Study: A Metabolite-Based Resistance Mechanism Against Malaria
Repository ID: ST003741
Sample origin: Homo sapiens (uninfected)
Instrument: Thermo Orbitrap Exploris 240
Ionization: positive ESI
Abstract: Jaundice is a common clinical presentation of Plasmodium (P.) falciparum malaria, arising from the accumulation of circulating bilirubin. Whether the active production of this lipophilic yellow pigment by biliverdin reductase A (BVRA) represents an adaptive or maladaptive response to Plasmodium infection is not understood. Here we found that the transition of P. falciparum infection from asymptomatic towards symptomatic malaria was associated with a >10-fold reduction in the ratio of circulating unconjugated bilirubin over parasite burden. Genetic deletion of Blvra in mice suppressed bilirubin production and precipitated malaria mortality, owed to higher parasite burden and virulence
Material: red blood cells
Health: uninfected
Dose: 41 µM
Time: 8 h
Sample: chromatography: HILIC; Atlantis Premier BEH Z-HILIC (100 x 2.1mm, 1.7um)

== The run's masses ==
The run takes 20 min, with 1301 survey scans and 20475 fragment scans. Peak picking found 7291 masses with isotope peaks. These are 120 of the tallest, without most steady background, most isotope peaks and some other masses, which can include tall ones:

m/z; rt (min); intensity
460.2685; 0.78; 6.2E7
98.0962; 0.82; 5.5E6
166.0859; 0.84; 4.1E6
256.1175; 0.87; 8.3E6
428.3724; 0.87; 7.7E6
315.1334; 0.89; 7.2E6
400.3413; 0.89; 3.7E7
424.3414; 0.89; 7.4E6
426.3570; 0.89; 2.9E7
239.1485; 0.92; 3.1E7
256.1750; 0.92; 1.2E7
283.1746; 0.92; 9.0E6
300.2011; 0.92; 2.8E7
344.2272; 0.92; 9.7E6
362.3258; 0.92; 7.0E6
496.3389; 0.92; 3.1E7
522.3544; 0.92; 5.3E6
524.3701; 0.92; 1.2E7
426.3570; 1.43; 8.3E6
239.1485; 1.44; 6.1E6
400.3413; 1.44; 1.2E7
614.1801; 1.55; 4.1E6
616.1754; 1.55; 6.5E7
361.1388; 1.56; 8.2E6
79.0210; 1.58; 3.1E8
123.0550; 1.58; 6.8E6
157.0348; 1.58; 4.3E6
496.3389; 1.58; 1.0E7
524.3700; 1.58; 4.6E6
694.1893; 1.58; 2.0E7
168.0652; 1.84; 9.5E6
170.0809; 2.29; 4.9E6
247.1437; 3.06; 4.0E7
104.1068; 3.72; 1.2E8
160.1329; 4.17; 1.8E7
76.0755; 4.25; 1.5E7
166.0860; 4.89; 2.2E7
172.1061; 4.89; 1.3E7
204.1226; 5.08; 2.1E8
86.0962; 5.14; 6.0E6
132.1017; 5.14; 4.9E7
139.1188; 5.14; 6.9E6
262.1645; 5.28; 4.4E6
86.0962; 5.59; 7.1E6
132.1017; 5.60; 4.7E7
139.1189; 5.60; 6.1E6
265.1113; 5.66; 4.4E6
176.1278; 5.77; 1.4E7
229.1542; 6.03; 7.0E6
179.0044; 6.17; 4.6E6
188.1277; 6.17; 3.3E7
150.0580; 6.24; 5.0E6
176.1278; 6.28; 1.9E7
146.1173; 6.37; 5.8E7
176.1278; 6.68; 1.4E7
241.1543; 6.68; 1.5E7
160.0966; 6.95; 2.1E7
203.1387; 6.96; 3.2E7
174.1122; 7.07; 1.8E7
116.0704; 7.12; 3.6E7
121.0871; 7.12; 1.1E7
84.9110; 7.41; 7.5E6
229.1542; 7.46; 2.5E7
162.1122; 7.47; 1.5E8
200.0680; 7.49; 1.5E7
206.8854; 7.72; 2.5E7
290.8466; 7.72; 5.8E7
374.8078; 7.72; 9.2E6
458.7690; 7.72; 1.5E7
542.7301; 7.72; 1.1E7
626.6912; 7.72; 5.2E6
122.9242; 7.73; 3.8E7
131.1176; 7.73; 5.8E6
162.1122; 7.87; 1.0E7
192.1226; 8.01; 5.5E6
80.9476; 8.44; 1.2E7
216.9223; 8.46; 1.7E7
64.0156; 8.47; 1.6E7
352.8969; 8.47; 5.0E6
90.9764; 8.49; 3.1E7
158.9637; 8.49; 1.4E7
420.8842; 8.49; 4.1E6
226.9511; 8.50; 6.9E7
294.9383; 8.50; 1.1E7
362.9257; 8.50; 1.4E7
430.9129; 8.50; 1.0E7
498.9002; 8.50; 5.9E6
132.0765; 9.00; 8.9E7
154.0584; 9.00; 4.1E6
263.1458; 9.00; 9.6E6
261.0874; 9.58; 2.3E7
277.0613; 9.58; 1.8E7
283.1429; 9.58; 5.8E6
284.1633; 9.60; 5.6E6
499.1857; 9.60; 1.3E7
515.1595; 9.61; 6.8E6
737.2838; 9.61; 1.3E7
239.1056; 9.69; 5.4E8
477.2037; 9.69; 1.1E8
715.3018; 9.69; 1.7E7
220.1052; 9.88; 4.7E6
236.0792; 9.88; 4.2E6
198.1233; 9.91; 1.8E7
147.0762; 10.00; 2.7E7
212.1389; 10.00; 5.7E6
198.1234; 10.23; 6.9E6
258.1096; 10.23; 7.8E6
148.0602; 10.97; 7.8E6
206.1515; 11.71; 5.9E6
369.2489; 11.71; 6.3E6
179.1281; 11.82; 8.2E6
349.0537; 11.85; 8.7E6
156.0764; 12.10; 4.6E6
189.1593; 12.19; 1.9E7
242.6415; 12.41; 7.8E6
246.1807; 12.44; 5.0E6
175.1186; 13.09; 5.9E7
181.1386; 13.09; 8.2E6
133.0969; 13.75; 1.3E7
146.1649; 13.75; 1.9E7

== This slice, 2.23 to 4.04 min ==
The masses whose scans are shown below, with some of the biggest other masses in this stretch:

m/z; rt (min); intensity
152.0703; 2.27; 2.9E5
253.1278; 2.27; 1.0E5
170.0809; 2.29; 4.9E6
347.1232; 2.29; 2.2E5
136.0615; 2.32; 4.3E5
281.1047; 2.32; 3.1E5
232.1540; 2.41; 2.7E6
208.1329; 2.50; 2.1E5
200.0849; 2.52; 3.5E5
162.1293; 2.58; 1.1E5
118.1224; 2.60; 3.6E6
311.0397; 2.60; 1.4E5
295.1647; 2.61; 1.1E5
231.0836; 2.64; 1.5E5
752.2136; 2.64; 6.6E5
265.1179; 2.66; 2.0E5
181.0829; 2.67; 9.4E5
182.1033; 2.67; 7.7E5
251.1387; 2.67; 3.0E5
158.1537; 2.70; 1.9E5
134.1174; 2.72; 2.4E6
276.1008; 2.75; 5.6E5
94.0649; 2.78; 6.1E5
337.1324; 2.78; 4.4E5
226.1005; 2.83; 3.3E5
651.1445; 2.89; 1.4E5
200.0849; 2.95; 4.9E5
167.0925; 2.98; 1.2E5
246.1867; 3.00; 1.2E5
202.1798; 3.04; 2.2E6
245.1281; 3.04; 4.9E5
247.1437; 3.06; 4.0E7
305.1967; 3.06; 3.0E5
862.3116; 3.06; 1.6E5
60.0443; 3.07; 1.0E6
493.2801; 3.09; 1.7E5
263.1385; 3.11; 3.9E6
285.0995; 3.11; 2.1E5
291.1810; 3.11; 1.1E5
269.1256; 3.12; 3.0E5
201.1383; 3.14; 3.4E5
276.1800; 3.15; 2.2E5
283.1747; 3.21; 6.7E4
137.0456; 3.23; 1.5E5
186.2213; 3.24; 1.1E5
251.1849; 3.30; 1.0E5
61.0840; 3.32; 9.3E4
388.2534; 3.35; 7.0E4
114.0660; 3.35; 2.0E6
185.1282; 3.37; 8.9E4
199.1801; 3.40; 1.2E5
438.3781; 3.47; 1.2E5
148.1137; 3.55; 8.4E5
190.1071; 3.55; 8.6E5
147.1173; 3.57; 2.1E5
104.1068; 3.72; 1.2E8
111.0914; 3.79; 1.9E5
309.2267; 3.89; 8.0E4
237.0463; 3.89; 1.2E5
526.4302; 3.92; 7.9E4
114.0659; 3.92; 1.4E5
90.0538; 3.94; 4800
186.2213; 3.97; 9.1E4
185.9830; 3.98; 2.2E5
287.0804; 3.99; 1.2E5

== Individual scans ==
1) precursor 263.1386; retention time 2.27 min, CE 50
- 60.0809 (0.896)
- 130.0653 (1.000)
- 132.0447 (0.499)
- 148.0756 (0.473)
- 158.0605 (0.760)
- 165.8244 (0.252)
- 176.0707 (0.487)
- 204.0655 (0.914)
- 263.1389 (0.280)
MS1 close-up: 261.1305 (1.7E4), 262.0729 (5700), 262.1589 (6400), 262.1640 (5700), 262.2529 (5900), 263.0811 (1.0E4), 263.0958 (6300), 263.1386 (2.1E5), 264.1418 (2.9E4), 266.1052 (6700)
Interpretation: Ion formula C14H19N2O3+; adduct and structure open. Confidence 1.00.
Peak assignments:
  m/z 263.1389 precursor
  m/z 204.0655 C11H10NO3+ (loss of C3H9N)
  m/z 176.0707 C10H10NO2+ (loss of C4H9NO)
  m/z 158.0605 C10H8NO+
  m/z 148.0756 C9H10NO+
  m/z 132.0447 C8H6NO+
  m/z 130.0653 C9H8N+
  m/z 60.0809 C3H10N+

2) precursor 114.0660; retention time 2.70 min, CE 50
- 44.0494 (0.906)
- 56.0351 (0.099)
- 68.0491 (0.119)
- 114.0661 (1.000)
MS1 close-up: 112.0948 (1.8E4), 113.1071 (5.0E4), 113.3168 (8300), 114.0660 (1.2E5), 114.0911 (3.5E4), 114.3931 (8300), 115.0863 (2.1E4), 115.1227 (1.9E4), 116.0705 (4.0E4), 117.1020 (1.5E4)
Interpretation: Likely formula C4H7N3O ([M+H]+, ion C4H8N3O+). Confidence 0.84.
Peak assignments:
  m/z 114.0661 precursor
  m/z 44.0494 C2H6N+ (loss of C2H2N2O)
Chance of each structure for C4H7N3O [M+H]+:
  Creatinine, CN1CC(=O)NC1=N (0.37)
  something else (0.63)

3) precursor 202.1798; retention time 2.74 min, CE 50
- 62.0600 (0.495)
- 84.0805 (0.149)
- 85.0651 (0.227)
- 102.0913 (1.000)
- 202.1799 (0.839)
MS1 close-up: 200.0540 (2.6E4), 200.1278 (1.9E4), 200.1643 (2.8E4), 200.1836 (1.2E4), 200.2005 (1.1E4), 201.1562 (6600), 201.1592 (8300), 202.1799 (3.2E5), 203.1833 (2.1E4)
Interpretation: Tentatively 4-Hydroxy-1-(2-hydroxyethyl)-2,2,6,6-tetramethylpiperidine, CC1(C)CC(O)CC(C)(C)N1CCO (C11H23NO2, [M+H]+). Confidence 0.67.
Peak assignments:
  m/z 202.1799 precursor
  m/z 102.0913 C5H12NO+
  m/z 85.0651 C5H9O+
  m/z 84.0805 C5H10N+
  m/z 62.0600 C2H8NO+
Chance of each structure for C11H23NO2 [M+H]+:
  4-Hydroxy-1-(2-hydroxyethyl)-2,2,6,6-tetramethylpiperidine, CC1(C)CC(O)CC(C)(C)N1CCO (0.67)
  1-(2-hydroxyethyl)-2,2,5,6-tetramethylpiperidin-4-ol, CC1C(O)CC(C)(C)N(CCO)C1C (0.04)
  something else (0.29)

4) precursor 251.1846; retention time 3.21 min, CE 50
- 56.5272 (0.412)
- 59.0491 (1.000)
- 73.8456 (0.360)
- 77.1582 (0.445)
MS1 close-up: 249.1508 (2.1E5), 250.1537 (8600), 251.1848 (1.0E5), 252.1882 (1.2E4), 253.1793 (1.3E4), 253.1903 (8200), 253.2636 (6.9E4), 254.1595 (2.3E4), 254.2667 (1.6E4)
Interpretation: Ion formula C12H27O5+; adduct and structure open. A better scan would help confirm this.

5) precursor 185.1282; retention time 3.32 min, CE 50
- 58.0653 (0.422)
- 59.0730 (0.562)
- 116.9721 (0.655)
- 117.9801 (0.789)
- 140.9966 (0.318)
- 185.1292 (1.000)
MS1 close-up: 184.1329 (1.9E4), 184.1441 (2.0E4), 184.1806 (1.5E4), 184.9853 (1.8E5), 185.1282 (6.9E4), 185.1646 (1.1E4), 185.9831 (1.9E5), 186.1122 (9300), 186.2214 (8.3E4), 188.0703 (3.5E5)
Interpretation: Ion formula probably C9H17N2O2+. The spectrum may be mixed.

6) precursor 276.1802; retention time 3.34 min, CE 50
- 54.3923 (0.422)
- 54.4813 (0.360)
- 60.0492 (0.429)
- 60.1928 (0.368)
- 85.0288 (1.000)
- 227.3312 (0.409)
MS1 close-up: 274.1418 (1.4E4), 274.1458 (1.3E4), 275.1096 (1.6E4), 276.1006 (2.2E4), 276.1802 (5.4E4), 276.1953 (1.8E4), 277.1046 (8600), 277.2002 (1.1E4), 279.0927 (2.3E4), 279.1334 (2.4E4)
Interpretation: Ion formula C13H26NO5+; adduct and structure open. Some main peaks are unassigned, so the spectrum may be mixed.

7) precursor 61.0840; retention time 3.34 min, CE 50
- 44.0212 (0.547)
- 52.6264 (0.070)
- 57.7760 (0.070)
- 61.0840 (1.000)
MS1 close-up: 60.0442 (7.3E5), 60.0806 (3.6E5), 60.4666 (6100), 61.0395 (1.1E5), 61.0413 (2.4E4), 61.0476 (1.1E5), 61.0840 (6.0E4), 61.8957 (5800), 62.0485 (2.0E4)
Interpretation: Ion formula probably C3H10N+. What was isolated is the M+1 isotope of that ion. The spectrum may be mixed.

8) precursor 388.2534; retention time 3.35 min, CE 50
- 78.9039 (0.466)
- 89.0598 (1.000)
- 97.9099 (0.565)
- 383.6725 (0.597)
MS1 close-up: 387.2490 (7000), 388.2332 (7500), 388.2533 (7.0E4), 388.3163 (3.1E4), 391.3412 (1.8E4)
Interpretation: [M+NH4]+ of C16H34O9, probably Octaethylene glycol, OCCOCCOCCOCCOCCOCCOCCOCCO. Some main peaks are unassigned, so the spectrum may be mixed.

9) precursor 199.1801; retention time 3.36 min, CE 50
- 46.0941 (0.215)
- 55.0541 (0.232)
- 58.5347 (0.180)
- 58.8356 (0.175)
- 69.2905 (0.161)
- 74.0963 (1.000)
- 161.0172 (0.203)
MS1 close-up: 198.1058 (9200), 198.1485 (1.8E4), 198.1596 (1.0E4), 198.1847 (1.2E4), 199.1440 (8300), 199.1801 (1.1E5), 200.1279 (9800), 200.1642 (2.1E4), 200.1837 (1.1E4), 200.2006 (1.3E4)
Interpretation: Likely formula C11H22N2O ([M+H]+, ion C11H23N2O+). Confidence 0.72.
Peak assignments:
  m/z 74.0963 C4H12N+
  m/z 55.0541 C4H7+
Chance of each structure for C11H22N2O [M+H]+:
  3-cyclohexyl-1,1-diethylurea, CCN(CC)C(=O)NC1CCCCC1 (0.32)
  something else (0.68)

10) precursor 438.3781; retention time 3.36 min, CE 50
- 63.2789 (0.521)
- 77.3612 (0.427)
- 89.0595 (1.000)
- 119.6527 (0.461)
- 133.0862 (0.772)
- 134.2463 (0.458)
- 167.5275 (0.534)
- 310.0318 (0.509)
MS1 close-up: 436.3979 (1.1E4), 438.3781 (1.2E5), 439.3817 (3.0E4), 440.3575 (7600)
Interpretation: Ion formula probably C23H52NO6+. Some main peaks are unassigned, so the spectrum may be mixed.

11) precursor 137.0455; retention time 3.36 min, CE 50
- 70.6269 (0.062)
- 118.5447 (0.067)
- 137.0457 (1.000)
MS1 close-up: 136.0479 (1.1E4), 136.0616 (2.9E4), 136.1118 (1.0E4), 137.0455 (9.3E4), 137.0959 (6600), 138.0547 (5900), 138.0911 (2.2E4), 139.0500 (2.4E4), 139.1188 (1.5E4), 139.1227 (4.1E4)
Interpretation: Ion formula C5H5N4O+; adduct and structure open. A better scan would help confirm this.

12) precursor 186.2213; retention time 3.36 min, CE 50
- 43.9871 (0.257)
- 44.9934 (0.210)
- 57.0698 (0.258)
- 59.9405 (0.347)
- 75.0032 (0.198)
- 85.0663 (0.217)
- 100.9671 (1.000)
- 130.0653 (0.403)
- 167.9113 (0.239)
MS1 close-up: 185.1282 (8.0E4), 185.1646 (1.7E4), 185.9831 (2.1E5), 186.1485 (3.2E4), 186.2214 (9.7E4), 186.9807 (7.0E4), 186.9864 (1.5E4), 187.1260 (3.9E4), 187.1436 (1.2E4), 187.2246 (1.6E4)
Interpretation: Ion formula probably C12H28N+. Some main peaks are unassigned, so the spectrum may be mixed. The spectrum may be mixed.

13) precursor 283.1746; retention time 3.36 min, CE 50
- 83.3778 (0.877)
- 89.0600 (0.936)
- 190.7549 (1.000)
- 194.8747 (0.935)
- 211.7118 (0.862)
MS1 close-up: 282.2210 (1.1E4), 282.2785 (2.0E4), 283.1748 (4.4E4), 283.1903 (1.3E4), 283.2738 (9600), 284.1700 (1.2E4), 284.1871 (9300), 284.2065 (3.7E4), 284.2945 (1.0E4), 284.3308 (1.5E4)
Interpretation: Ion formula C12H27O7+; adduct and structure open. A better scan would help confirm this. Some main peaks are unassigned, so the spectrum may be mixed.

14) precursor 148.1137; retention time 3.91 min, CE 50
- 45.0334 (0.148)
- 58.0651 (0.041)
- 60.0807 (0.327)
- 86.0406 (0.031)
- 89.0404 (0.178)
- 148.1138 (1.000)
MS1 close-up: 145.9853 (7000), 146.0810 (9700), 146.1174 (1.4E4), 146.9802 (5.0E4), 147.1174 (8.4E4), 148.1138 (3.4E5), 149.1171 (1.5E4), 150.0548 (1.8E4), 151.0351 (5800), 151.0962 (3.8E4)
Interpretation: Precursor loses C3H9N to 89.0404.

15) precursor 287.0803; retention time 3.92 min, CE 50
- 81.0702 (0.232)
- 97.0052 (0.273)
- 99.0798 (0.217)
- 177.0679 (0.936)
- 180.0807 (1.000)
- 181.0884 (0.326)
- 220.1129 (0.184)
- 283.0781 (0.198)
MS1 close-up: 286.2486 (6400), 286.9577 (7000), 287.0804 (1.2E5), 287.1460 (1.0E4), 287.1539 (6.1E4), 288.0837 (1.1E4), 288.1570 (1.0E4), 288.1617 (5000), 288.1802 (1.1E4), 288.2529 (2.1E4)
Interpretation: Ion formula probably C9H21O6P2+. Some main peaks are unassigned, so the spectrum may be mixed.

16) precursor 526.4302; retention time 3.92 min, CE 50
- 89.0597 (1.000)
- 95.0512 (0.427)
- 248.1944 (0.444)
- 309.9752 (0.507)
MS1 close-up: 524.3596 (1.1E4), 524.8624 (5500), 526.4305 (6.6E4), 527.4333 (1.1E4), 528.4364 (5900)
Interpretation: Ion formula probably C27H60NO8+. A better scan would help confirm this. Some main peaks are unassigned, so the spectrum may be mixed.

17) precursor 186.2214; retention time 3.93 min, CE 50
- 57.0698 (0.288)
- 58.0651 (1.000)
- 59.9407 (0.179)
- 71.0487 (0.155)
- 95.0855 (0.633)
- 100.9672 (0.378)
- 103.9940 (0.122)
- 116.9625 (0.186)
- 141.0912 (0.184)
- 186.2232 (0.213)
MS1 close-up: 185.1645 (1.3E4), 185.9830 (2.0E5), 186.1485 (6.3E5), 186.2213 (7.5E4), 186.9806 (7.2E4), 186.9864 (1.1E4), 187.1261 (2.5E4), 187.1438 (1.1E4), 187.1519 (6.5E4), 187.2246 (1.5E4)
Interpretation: Ion formula C12H28N+; adduct and structure open. The spectrum may be mixed.

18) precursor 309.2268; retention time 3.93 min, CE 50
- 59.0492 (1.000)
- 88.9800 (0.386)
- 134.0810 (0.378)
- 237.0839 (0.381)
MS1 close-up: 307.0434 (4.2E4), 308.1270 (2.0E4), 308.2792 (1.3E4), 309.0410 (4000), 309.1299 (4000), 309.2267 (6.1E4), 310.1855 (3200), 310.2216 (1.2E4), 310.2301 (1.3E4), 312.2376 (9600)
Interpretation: Ion formula C15H33O6+; adduct and structure open. A better scan would help confirm this. Some main peaks are unassigned, so the spectrum may be mixed.

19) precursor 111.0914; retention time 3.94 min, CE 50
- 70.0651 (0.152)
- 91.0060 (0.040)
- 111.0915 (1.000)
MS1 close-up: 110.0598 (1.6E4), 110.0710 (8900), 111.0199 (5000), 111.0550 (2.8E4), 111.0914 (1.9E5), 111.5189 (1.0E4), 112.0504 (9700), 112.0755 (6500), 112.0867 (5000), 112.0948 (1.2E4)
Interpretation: Ion formula C6H11N2+; adduct and structure open. A better scan would help confirm this. Confidence 0.97.
Peak assignments:
  m/z 111.0915 precursor
  m/z 70.0651 C4H8N+ (loss of C2H3N)

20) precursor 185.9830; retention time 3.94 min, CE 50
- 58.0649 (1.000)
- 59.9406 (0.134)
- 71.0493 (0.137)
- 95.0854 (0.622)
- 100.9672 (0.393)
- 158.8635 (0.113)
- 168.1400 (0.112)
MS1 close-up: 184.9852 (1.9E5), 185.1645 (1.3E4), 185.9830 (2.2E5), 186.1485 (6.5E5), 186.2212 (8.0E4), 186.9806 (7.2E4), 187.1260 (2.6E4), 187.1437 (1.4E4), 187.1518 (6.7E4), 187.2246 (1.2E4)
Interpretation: Likely inorganic or metal-containing ion. A better scan would help confirm this. Confidence 0.78. The spectrum may be mixed.

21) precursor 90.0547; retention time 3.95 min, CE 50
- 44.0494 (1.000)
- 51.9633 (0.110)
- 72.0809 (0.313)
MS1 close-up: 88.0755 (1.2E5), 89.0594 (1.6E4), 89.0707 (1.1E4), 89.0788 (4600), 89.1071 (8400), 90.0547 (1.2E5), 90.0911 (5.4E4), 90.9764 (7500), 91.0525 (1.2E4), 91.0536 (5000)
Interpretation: Likely formula C3H7NO2 ([M+H]+, ion C3H8NO2+). Confidence 0.83.
Peak assignments:
  m/z 44.0494 C2H6N+ (loss of CH2O2)
Chance of each structure for C3H7NO2 [M+H]+:
  Alanine, CC(N)C(=O)O (0.14)
  Sarcosine, CNCC(=O)O (0.04)
  beta-Alanine, NCCC(=O)O (0.04)
  something else (0.78)

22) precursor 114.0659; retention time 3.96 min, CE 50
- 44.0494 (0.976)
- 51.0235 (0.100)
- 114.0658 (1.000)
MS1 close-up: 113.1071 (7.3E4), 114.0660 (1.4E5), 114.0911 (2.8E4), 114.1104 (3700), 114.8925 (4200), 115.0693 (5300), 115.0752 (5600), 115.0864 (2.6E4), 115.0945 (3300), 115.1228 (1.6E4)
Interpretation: Likely formula C4H7N3O ([M+H]+, ion C4H8N3O+). A better scan would help confirm this. Confidence 0.78.
Peak assignments:
  m/z 114.0658 precursor
  m/z 44.0494 C2H6N+ (loss of C2H2N2O)
Chance of each structure for C4H7N3O [M+H]+:
  Creatinine, CN1CC(=O)NC1=N (0.33)
  something else (0.67)

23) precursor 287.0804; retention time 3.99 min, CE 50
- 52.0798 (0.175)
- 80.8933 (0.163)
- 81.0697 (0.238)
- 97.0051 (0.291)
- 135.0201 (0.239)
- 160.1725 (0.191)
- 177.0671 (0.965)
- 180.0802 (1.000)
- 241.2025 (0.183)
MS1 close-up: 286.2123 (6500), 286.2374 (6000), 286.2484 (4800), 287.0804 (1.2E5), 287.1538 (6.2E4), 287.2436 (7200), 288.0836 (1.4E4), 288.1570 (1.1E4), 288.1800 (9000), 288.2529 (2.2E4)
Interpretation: Likely formula C9H20O6P2 ([M+H]+, ion C9H21O6P2+). Confidence 0.71.
Peak assignments:
  m/z 177.0671 C7H14O3P+
  m/z 135.0201 C4H8O3P+
  m/z 97.0051 CH6O3P+
  m/z 81.0697 C6H9+
Chance of each structure for C9H20O6P2 [M+H]+:
  CCC1(COP(C)(=O)OC)COP(C)(=O)OC1 (0.39)
  something else (0.61)

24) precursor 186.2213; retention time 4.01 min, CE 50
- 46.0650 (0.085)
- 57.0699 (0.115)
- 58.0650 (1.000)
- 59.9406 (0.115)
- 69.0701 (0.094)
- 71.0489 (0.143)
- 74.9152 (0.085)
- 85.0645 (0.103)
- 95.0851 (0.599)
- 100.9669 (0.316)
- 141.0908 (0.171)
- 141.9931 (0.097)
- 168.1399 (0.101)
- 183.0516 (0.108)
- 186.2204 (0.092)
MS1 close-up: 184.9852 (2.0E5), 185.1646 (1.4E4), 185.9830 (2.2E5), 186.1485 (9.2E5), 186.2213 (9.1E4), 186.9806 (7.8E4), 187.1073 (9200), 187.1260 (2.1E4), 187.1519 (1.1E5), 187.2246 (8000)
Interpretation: Ion formula C12H28N+; adduct and structure open. A better scan would help confirm this. The spectrum may be mixed.

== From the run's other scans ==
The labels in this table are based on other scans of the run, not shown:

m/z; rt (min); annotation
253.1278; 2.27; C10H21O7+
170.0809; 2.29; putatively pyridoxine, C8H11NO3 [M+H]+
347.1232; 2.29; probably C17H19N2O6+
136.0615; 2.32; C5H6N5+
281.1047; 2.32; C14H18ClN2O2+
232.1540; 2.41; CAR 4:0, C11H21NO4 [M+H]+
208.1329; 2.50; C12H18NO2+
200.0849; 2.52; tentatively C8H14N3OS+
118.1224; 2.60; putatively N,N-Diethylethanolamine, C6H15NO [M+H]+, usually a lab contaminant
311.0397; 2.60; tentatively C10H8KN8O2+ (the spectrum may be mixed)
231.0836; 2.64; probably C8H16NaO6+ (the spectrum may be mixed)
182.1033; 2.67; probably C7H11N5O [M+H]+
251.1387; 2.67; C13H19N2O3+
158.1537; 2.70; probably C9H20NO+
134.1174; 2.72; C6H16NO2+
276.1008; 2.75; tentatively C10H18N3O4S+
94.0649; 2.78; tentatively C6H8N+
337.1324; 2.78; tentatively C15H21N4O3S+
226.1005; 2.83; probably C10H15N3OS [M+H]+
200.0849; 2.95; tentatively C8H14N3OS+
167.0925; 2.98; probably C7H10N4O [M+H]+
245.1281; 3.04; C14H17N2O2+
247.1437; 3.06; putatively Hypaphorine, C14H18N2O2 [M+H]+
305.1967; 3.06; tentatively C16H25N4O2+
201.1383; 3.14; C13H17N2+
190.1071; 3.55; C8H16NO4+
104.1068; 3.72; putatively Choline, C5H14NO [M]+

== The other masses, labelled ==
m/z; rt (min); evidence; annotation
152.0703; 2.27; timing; probably [M+H-H2O]+ of the molecule that gives 170.0809 (putatively pyridoxine)
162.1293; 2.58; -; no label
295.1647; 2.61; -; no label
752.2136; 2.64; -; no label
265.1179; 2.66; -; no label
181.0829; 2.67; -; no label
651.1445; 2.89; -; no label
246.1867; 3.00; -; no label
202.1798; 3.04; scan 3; tentatively 4-Hydroxy-1-(2-hydroxyethyl)-2,2,6,6-tetramethylpiperidine, C11H23NO2 [M+H]+, usually a lab contaminant
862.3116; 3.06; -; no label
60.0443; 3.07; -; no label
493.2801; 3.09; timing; probably [2M+H]+ of the molecule that gives 247.1437 (putatively Hypaphorine)
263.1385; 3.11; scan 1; C14H19N2O3+
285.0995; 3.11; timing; probably [M+K]+ of the molecule that gives 247.1437 (putatively Hypaphorine)
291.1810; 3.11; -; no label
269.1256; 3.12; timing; probably [M+Na]+ of the molecule that gives 247.1437 (putatively Hypaphorine)
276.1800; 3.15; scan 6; probably C13H26NO5+ (the spectrum may be mixed)
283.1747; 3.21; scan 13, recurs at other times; probably C12H27O7+ (the spectrum may be mixed) (perhaps background, or a peak's tail)
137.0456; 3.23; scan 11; probably C5H5N4O+
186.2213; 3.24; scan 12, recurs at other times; tentatively C12H28N+ (the spectrum may be mixed) (perhaps background, or a peak's tail)
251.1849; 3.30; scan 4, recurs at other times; probably C12H27O5+ (perhaps background, or a peak's tail)
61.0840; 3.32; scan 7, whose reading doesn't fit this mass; no label
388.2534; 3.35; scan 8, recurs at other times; likely Octaethylene glycol, C16H34O9 [M+NH4]+ (the spectrum may be mixed), usually a lab contaminant (perhaps background, or a peak's tail)
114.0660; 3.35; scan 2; probably C4H7N3O [M+H]+
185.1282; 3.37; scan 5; tentatively C9H17N2O2+ (the spectrum may be mixed)
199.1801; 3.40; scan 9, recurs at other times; probably C11H22N2O [M+H]+ (perhaps background, or a peak's tail)
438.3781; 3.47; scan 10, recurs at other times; tentatively C23H52NO6+ (the spectrum may be mixed) (perhaps background, or a peak's tail)
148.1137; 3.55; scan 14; no label
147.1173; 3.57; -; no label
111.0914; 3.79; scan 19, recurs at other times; probably C6H11N2+ (perhaps background, or a peak's tail)
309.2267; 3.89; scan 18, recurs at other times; probably C15H33O6+ (the spectrum may be mixed) (perhaps background, or a peak's tail)
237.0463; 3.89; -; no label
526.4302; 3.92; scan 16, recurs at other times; tentatively C27H60NO8+ (the spectrum may be mixed) (perhaps background, or a peak's tail)
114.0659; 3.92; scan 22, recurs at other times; probably C4H7N3O [M+H]+ (perhaps background, or a peak's tail)
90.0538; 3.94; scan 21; probably C3H7NO2 [M+H]+
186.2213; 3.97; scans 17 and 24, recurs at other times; probably C12H28N+ (the spectrum may be mixed) (perhaps background, or a peak's tail)
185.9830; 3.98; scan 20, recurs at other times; probably an inorganic or metal-containing ion (perhaps background, or a peak's tail)
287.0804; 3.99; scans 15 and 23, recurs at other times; probably C9H20O6P2 [M+H]+ (perhaps background, or a peak's tail)

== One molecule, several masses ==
- At 2.29 min, 2 masses probably come from one molecule, putatively pyridoxine (C8H11NO3): 170.0809 [M+H]+ and 152.0703 [M+H-H2O]+.
- At 3.06 min, 4 masses probably come from one molecule, putatively Hypaphorine (C14H18N2O2): 247.1437 [M+H]+, 269.1256 [M+Na]+, 285.0995 [M+K]+ and 493.2801 [2M+H]+.